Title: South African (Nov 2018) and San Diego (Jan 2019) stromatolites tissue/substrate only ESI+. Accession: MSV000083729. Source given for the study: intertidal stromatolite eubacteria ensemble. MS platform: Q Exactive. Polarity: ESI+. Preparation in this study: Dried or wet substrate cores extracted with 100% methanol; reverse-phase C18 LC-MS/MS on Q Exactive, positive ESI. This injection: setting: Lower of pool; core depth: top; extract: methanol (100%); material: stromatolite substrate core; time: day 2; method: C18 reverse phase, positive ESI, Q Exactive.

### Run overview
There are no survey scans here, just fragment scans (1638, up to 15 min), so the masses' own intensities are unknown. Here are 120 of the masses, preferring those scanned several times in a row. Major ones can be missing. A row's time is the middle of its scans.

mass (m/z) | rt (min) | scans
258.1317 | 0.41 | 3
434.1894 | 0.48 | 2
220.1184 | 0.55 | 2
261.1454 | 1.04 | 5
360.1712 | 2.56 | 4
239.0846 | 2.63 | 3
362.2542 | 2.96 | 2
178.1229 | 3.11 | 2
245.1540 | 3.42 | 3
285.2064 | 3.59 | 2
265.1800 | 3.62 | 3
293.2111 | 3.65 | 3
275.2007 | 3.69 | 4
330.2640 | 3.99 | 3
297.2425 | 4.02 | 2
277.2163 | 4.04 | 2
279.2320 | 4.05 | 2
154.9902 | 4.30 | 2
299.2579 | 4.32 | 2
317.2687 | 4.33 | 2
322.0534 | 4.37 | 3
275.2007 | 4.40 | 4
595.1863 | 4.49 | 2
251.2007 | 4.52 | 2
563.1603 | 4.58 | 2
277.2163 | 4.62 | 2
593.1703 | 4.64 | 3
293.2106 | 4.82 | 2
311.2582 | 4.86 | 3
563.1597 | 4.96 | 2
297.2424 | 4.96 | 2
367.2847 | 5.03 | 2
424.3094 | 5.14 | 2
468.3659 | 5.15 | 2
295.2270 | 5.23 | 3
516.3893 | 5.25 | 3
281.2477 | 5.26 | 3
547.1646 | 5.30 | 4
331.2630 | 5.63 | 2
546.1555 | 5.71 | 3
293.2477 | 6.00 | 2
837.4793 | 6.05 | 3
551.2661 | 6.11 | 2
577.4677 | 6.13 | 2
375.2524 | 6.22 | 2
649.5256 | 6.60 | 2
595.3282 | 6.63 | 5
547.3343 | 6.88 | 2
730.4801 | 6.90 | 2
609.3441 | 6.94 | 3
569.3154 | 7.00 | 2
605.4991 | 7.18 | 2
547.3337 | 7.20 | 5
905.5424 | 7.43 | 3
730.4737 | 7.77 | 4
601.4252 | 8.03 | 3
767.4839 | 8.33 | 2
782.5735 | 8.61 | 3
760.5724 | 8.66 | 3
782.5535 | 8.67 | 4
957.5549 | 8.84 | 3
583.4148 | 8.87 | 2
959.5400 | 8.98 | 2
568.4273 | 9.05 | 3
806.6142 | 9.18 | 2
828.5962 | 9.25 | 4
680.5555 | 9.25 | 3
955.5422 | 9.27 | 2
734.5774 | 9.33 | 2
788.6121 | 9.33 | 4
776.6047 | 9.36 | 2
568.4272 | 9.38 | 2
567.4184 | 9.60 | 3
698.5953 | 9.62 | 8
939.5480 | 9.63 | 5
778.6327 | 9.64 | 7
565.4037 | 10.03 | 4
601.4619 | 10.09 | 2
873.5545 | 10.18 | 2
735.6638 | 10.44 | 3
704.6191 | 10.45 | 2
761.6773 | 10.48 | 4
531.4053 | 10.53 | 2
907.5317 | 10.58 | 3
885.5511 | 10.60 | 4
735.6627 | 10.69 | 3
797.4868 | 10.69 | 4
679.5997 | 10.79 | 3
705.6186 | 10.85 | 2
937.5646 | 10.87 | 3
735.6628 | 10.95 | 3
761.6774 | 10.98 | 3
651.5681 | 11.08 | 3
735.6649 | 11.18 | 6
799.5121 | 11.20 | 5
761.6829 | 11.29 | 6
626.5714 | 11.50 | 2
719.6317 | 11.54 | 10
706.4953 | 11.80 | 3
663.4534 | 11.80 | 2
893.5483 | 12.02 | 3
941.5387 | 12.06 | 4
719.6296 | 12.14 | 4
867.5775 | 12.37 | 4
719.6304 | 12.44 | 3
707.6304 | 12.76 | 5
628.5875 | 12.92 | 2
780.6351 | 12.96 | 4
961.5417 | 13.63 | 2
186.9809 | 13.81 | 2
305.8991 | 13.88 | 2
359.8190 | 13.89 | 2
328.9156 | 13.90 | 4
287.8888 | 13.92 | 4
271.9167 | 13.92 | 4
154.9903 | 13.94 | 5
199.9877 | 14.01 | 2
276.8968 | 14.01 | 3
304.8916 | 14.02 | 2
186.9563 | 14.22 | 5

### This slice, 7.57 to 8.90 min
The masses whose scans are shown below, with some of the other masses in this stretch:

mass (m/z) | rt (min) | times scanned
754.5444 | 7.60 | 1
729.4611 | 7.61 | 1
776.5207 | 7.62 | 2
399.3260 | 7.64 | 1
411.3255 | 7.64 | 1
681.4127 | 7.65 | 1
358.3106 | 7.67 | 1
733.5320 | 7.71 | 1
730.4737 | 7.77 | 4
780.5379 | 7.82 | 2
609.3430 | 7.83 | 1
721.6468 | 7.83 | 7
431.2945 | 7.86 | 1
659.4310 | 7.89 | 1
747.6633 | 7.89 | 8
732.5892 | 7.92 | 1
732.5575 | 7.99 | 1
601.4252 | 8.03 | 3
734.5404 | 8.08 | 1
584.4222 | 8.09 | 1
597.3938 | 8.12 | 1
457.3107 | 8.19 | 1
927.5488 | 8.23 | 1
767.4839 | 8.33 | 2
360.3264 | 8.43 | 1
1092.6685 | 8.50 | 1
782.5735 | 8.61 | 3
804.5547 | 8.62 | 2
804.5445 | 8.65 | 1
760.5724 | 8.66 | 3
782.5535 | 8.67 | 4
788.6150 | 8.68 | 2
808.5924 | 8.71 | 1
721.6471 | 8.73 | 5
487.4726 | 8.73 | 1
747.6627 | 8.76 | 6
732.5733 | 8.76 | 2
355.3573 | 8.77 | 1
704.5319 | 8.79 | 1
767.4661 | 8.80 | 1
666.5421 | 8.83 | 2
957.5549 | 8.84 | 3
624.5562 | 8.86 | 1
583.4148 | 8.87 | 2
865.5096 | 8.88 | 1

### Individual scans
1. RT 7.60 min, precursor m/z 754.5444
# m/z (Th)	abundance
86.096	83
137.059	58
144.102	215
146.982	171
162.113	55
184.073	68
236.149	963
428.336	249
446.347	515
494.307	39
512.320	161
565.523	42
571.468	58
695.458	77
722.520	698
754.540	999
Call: Mass differences fit CH4O to 722.520. Fragments with one fitting formula: 162.113 C7H16NO3+, 144.102 C7H14NO2+, 86.096 C5H12N+. Candidate ion formulas, none certain: C40H77NNaO10+ 0.25.

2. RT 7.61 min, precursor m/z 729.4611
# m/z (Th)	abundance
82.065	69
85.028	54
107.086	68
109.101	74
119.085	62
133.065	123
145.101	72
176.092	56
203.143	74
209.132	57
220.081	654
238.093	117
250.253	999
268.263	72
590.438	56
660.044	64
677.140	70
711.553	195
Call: Fragments with one fitting formula: 145.101 C11H13+, 119.085 C9H11+, 109.101 C8H13+, 107.086 C8H11+, 85.028 C4H5O2+, 82.065 C5H8N+.

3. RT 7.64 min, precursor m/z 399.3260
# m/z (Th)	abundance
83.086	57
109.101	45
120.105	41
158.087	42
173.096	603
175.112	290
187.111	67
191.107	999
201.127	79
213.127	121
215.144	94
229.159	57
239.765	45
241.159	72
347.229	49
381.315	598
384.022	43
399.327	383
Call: C27H43O2+; most likely C27H42O2 as [M+H]+. No structure assigned. Confidence 0.90. Class: Steroids and steroid derivatives.
Chance of each structure for C27H42O2 [M+H]+: CC(C)CCCC(C)C1CCC2C3=C(CCC21C)C1(C)CCC(O)CC1=CC3=O, p=44%; CC1=C(C=CC2=CCCC3(C)C2CCC3C(C)CCCC(C)C)CC(O)CC1=O, p=6%; none of these, p=50%
Peaks: 399.327: C27H43O2+ (precursor); 381.315: C27H41O+; 241.159: C17H21O+; 229.159: C16H21O+; 215.144: C15H19O+; 213.127: C15H17O+; 201.127: C14H17O+; 191.107: C12H15O2+; 187.111: C13H15O+; 175.112: C12H15O+; 173.096: C12H13O+; 109.101: C8H13+; 83.086: C6H11+

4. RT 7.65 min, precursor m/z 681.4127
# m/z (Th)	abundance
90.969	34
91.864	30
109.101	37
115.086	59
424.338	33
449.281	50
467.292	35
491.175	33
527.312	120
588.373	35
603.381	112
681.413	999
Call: C42H58NaO6+; most likely C42H58O6 as [M+Na]+. No structure assigned. A better scan would help confirm this. Confidence 0.71.
Chance of each structure for C42H58O6 [M+Na]+: Fucoxanthin, CC(=O)OC1CC(C)(C)C(=C=CC(C)=CC=CC(C)=CC=CC=C(C)C=CC=C(C)C(=O)CC23OC2(C)CC(O)CC3(C)C)C(C)(O)C1, p=18%; CC(=O)OC1=CC(C)(O)C(=CCC(C)=CC=CC(C)=CC=CC=C(C)C=CC=C(C)C(=O)CC23OC2(C)CC(O)CC3(C)C)C(C)(C)C1, p=3%; none of these, p=79%
Peaks: 681.413: C42H58NaO6+ (precursor); 527.312: C33H44NaO4+; 467.292: C31H40NaO2+; 449.281: C31H38NaO+; 109.101: C8H13+

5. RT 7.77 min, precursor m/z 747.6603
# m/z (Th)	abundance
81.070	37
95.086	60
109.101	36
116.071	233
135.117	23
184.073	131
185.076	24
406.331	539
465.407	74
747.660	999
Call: Fragments with one fitting formula: 116.071 C5H10NO2+, 109.101 C8H13+, 95.086 C7H11+, 81.070 C6H9+. Candidate ion formulas, none certain: C46H87N2O5+ 0.42.

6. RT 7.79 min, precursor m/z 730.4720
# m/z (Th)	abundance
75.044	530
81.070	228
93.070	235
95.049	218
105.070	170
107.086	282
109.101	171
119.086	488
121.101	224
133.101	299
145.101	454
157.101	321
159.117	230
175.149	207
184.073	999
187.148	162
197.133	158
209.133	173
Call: Fragments with one fitting formula: 159.117 C12H15+, 157.101 C12H13+, 145.101 C11H13+, 133.101 C10H13+, 121.101 C9H13+, 119.086 C9H11+, 109.101 C8H13+, 107.086 C8H11+, 105.070 C8H9+, 95.049 C6H7O+, 93.070 C7H9+, 81.070 C6H9+, 75.044 C3H7O2+.

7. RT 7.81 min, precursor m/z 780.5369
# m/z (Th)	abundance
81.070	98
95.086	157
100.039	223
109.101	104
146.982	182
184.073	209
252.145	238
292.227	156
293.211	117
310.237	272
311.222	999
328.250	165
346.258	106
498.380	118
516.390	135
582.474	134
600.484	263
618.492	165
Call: Fragments with one fitting formula: 109.101 C8H13+, 100.039 C4H6NO2+, 95.086 C7H11+, 81.070 C6H9+.

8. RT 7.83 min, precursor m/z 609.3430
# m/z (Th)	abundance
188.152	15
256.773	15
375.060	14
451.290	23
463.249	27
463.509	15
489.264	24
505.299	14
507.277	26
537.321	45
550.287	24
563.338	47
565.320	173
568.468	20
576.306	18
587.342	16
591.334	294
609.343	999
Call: Mass differences fit CH2O2 to 563.338. Candidate ion formulas, none certain: C37H45N4O4+ 0.37.

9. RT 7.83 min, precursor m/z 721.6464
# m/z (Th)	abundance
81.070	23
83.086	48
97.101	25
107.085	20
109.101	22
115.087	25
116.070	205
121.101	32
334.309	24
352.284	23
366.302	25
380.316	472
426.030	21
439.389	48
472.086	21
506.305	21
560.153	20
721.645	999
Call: Fragments with one fitting formula: 121.101 C9H13+, 116.070 C5H10NO2+, 115.087 C5H11N2O+, 97.101 C7H13+, 83.086 C6H11+. Candidate ion formulas, none certain: C44H85N2O5+ 0.43.

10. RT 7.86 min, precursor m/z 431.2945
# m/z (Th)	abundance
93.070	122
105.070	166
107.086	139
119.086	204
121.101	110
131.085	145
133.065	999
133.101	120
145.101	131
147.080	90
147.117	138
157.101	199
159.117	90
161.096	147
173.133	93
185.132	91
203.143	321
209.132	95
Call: C30H39O2+; most likely C30H38O2 as [M+H]+. No structure assigned. Confidence 0.79.
Chance of each structure for C30H38O2 [M+H]+: CC(C=O)=CC=CC(C)=CC=CC=C(C)C=CC=C(C)C=CC1=C(C)C(=O)CCC1(C)C (in silico), p=14%; none of these, p=86%
Peaks: 209.132: C16H17+; 203.143: C14H19O+; 185.132: C14H17+; 173.133: C13H17+; 161.096: C11H13O+; 159.117: C12H15+; 157.101: C12H13+; 147.117: C11H15+; 147.080: C10H11O+; 145.101: C11H13+; 133.101: C10H13+; 133.065: C9H9O+; 131.085: C10H11+; 121.101: C9H13+; 119.086: C9H11+; 107.086: C8H11+; 105.070: C8H9+; 93.070: C7H9+

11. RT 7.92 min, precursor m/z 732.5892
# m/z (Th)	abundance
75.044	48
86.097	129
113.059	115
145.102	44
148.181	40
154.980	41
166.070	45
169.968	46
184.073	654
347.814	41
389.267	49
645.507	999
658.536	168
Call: [M+H]+ of PC O-33:1, C41H82NO7P (rule-based lipid annotation).
Peaks: 184.073: C5H15NO4P+; 145.102: C11H13+; 113.059: C6H9O2+; 86.097: C5H12N+; 75.044: C3H7O2+

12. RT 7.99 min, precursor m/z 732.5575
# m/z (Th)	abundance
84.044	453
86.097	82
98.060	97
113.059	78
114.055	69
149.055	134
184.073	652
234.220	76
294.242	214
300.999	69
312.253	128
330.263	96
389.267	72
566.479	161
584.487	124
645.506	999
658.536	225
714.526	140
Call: PC 32:1, C40H78NO8P, [M+H]+; phosphatidylcholine by its class-specific fragments.
Peaks: 566.479: C34H64NO5+; 389.267: C24H37O4+; 330.263: C18H36NO4+; 312.253: C18H34NO3+; 294.242: C18H32NO2+; 184.073: C5H15NO4P+; 114.055: C5H8NO2+; 113.059: C6H9O2+; 98.060: C5H8NO+; 86.097: C5H12N+; 84.044: C4H6NO+

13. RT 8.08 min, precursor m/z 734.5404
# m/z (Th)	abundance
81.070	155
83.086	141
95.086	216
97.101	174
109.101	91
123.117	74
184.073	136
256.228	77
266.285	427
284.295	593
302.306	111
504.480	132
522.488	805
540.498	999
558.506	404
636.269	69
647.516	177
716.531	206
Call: C39H76NO11+; most likely C39H75NO11 as [M+H]+. No structure assigned. Confidence 0.96.
Peaks: 716.531: C39H74NO10+; 540.498: C33H66NO4+; 522.488: C33H64NO3+; 302.306: C18H40NO2+; 284.295: C18H38NO+; 266.285: C18H36N+; 256.228: C15H30NO2+; 123.117: C9H15+; 109.101: C8H13+; 97.101: C7H13+; 95.086: C7H11+; 83.086: C6H11+; 81.070: C6H9+

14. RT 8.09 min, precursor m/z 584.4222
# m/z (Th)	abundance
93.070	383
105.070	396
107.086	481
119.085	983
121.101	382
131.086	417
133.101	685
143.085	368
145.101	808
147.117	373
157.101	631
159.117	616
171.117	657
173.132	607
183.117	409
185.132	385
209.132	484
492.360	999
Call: Fragments with one fitting formula: 173.132 C13H17+, 171.117 C13H15+, 159.117 C12H15+, 157.101 C12H13+, 147.117 C11H15+, 145.101 C11H13+, 143.085 C11H11+, 133.101 C10H13+, 131.086 C10H11+, 121.101 C9H13+, 119.085 C9H11+, 107.086 C8H11+, 105.070 C8H9+, 93.070 C7H9+. Candidate ion formulas, none certain: C36H59NO3P+ 0.09.

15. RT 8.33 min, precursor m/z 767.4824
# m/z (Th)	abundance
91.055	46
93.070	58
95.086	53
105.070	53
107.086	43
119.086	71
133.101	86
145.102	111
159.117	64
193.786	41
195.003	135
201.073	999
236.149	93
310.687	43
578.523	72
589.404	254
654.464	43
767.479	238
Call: C47H68NaO7+; most likely C47H68O7 as [M+Na]+. No structure assigned. Confidence 0.88.
Peaks: 767.479: C47H68NaO7+ (precursor); 201.073: C7H14NaO5+; 159.117: C12H15+; 145.102: C11H13+; 133.101: C10H13+; 119.086: C9H11+; 107.086: C8H11+; 105.070: C8H9+; 95.086: C7H11+; 93.070: C7H9+; 91.055: C7H7+

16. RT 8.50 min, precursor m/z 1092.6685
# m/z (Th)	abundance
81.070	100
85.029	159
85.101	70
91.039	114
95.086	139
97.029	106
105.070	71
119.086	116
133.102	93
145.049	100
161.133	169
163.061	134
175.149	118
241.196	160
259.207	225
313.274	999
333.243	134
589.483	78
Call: Fragments with one fitting formula: 161.133 C12H17+, 133.102 C10H13+, 119.086 C9H11+, 105.070 C8H9+, 97.029 C5H5O2+, 95.086 C7H11+, 91.039 C3H7O3+, 85.101 C6H13+, 85.029 C4H5O2+, 81.070 C6H9+.

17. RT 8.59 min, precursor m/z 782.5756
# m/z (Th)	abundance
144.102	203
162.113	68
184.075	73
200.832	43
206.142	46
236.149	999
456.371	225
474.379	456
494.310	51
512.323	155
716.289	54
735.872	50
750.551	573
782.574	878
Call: Mass differences fit CH4O to 750.551. Fragments with one fitting formula: 162.113 C7H16NO3+, 144.102 C7H14NO2+.

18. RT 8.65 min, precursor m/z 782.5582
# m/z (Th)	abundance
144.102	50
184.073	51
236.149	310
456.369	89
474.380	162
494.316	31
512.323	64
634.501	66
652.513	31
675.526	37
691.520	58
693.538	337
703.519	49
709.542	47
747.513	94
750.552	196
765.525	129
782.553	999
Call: Ion formula probably C42H80NNaO8P+. The selected precursor is its M+2 isotope peak.

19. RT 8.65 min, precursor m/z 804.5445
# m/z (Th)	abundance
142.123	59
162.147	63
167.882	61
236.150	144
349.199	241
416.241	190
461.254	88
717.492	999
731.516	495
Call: Ion formula probably C44H78NNaO8P+. The selected precursor is its M+2 isotope peak.

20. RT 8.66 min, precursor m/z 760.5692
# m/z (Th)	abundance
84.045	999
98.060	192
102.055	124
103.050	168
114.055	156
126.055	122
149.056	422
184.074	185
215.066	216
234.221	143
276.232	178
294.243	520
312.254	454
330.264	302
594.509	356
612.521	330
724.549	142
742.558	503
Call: Mass differences fit H2O to 742.558, 2 H2O to 724.549. Fragments with one fitting formula: 126.055 C6H8NO2+, 114.055 C5H8NO2+, 103.050 C3H7N2O2+, 102.055 C4H8NO2+, 98.060 C5H8NO+, 84.045 C4H6NO+. Often a marker: 84.045 (glutamate or glutamine fragment); isomers are possible.

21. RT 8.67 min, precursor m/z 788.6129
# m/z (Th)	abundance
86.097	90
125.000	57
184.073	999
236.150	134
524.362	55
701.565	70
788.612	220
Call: phosphatidylcholine; PC 36:1; C44H86NO8P; [M+H]+.
Peaks: 788.612: C44H87NO8P+ (precursor); 236.150: C10H22NO5+; 184.073: C5H15NO4P+; 125.000: C2H6O4P+; 86.097: C5H12N+

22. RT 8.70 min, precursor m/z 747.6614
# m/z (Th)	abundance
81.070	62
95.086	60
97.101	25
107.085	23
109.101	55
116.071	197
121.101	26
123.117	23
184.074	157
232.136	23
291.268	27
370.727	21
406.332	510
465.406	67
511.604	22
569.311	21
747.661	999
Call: Fragments with one fitting formula: 121.101 C9H13+, 116.071 C5H10NO2+, 109.101 C8H13+, 95.086 C7H11+, 81.070 C6H9+.

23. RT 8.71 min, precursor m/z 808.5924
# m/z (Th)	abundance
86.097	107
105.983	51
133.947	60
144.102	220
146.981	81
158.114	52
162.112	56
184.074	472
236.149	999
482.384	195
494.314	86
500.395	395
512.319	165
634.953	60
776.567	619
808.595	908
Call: Mass differences fit CH4O to 776.567. Fragments with one fitting formula: 144.102 C7H14NO2+, 86.097 C5H12N+.

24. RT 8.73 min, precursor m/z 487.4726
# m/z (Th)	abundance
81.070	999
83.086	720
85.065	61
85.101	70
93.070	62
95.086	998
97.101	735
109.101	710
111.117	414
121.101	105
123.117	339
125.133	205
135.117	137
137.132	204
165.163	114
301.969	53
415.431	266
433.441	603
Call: Tentatively triacontane-1,3,27,29-tetrol, CC(O)CC(O)CCCCCCCCCCCCCCCCCCCCCCCC(O)CCO or a related isomer (C30H62O4, [M+H]+). Confidence 0.51.
Chance of each structure for C30H62O4 [M+H]+: triacontane-1,3,27,29-tetrol, CC(O)CC(O)CCCCCCCCCCCCCCCCCCCCCCCC(O)CCO, p=21%; none of these, p=79%
Peaks: 433.441: C30H57O+; 415.431: C30H55+; 165.163: C12H21+; 137.132: C10H17+; 135.117: C10H15+; 125.133: C9H17+; 123.117: C9H15+; 121.101: C9H13+; 111.117: C8H15+; 109.101: C8H13+; 97.101: C7H13+; 95.086: C7H11+; 93.070: C7H9+; 85.101: C6H13+; 85.065: C5H9O+; 83.086: C6H11+; 81.070: C6H9+

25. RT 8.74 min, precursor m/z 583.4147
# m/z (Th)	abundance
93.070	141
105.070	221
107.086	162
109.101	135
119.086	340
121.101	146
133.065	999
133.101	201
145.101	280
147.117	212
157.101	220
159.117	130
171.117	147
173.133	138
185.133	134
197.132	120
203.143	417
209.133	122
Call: Tentatively 4',4'-dihydroxyechinenone, CC(C=CC=C(C)C=CC1=C(C)C(=O)CCC1(C)C)=CC=CC=C(C)C=CC=C(C)C=CC1=C(C)C(O)(O)CCC1(C)C or a related isomer (C40H54O3, [M+H]+). Confidence 0.51. Class: Prenol lipids.
Chance of each structure for C40H54O3 [M+H]+: 4',4'-dihydroxyechinenone, CC(C=CC=C(C)C=CC1=C(C)C(=O)CCC1(C)C)=CC=CC=C(C)C=CC=C(C)C=CC1=C(C)C(O)(O)CCC1(C)C, p=12%; CC(C=CC=C(C)C=CC=C(C)C=CC(O)C(C)(C)O)=CC=CC=C(C)C=CC=C(C)C=CC1=C(C)C(=O)CCC1(C)C, p=3%; none of these, p=85%
Peaks: 209.133: C16H17+; 203.143: C14H19O+; 197.132: C15H17+; 185.133: C14H17+; 173.133: C13H17+; 171.117: C13H15+; 159.117: C12H15+; 157.101: C12H13+; 147.117: C11H15+; 145.101: C11H13+; 133.101: C10H13+; 133.065: C9H9O+; 121.101: C9H13+; 119.086: C9H11+; 109.101: C8H13+; 107.086: C8H11+; 105.070: C8H9+; 93.070: C7H9+

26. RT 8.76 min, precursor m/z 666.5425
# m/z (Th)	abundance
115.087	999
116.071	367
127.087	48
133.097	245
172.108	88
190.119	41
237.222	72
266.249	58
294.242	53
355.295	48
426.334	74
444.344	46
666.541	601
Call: Ion formula probably C38H72N3O6+. Confidence 0.61.
Peaks: 666.541: C38H72N3O6+ (precursor); 444.344: C23H46N3O5+; 426.334: C23H44N3O4+; 355.295: C20H39N2O3+; 237.222: C16H29O+; 190.119: C7H16N3O3+; 172.108: C7H14N3O2+; 133.097: C5H13N2O2+; 127.087: C6H11N2O+; 116.071: C5H10NO2+; 115.087: C5H11N2O+

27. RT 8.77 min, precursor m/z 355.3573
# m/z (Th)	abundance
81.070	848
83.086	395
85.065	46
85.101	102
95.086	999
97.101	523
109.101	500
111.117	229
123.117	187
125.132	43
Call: C23H47O2+; most likely C23H46O2 as [M+H]+. No structure assigned. Confidence 0.84.
Peaks: 125.132: C9H17+; 123.117: C9H15+; 111.117: C8H15+; 109.101: C8H13+; 97.101: C7H13+; 95.086: C7H11+; 85.101: C6H13+; 85.065: C5H9O+; 83.086: C6H11+; 81.070: C6H9+

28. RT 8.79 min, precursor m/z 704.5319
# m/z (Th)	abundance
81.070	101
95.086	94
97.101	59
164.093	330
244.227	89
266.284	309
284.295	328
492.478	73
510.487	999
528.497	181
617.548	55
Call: Tentatively Alpha-Galactouronosylceramide II, CCCCCCCCCCCCCCCC(O)C(COC1OC(C(=O)O)C(O)C(O)C1O)NC(=O)C(O)CCCCCCCCCCCC or a related isomer (C38H73NO10, [M+H]+). Confidence 0.67. Class: Sphingolipids.
Peaks: 528.497: C32H66NO4+; 510.487: C32H64NO3+; 492.478: C32H62NO2+; 284.295: C18H38NO+; 266.284: C18H36N+; 244.227: C14H30NO2+; 97.101: C7H13+; 95.086: C7H11+; 81.070: C6H9+

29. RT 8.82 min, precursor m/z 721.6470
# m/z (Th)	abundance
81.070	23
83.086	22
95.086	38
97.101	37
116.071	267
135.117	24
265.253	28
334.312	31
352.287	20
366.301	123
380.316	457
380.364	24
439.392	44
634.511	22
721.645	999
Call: Fragments with one fitting formula: 135.117 C10H15+, 116.071 C5H10NO2+, 97.101 C7H13+, 95.086 C7H11+. Candidate ion formulas, none certain: C44H85N2O5+ 0.16.

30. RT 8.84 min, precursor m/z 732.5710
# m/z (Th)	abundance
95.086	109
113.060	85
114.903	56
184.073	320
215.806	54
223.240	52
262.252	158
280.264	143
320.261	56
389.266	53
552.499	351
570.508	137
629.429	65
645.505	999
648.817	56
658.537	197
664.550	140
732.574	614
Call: Fragments with one fitting formula: 113.060 C6H9O2+, 95.086 C7H11+.

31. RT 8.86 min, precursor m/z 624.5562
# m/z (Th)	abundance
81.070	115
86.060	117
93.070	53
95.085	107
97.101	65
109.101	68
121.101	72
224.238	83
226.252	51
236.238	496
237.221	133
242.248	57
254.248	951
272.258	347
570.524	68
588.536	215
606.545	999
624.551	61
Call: Likely the lipid Cer 38:2;O4 (C38H73NO5, [M+H]+). Confidence 0.84.
Peaks: 624.551: C38H74NO5+ (precursor); 606.545: C38H72NO4+; 588.536: C38H70NO3+; 570.524: C38H68NO2+; 272.258: C16H34NO2+; 254.248: C16H32NO+; 242.248: C15H32NO+; 237.221: C16H29O+; 236.238: C16H30N+; 226.252: C15H32N+; 224.238: C15H30N+; 121.101: C9H13+; 109.101: C8H13+; 97.101: C7H13+; 95.085: C7H11+; 93.070: C7H9+; 86.060: C4H8NO+; 81.070: C6H9+

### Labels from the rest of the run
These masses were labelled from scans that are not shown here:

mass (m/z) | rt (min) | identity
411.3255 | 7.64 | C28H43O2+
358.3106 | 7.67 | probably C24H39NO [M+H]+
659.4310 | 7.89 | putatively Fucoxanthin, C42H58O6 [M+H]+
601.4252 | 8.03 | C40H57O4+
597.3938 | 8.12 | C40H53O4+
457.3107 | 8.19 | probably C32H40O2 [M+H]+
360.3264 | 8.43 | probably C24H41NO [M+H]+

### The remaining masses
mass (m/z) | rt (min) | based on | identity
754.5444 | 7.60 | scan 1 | not assigned
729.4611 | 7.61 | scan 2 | not assigned
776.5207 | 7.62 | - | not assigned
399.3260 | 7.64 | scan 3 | probably C27H42O2 [M+H]+
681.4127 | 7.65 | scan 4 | probably C42H58O6 [M+Na]+
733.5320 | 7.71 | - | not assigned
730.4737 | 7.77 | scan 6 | not assigned
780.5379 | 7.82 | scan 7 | not assigned
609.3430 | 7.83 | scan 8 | not assigned
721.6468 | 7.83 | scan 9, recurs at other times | not assigned (perhaps background, or a peak's tail)
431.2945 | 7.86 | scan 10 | probably C30H38O2 [M+H]+
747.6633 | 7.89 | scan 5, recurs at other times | not assigned (perhaps background, or a peak's tail)
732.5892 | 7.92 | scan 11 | PC O-33:1, C41H82NO7P [M+H]+
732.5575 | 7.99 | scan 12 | PC 32:1, C40H78NO8P [M+H]+
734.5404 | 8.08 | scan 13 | probably C39H75NO11 [M+H]+
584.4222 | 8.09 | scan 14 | not assigned
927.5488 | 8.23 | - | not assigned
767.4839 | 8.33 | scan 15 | probably C47H68O7 [M+Na]+
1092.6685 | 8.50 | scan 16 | not assigned
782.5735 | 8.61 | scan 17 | not assigned
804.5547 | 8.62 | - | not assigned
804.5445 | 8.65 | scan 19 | perhaps an isotope peak of C44H78NNaO8P+
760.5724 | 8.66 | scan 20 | not assigned
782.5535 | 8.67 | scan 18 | perhaps an isotope peak of C42H80NNaO8P+
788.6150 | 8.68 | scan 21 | PC 36:1, C44H86NO8P [M+H]+
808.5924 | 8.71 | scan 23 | not assigned
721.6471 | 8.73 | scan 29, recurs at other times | not assigned (perhaps background, or a peak's tail)
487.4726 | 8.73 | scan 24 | tentatively triacontane-1,3,27,29-tetrol or an isomer, C30H62O4 [M+H]+
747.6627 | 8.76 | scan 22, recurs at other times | not assigned (perhaps background, or a peak's tail)
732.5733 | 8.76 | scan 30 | not assigned
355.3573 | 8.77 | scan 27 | probably C23H46O2 [M+H]+
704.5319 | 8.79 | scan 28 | tentatively Alpha-Galactouronosylceramide II or an isomer, C38H73NO10 [M+H]+
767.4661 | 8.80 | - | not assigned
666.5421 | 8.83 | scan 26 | tentatively C38H72N3O6+
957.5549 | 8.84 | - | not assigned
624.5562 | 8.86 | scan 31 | likely Cer 38:2;O4, C38H73NO5 [M+H]+
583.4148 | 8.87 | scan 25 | tentatively 4',4'-dihydroxyechinenone or an isomer, C40H54O3 [M+H]+
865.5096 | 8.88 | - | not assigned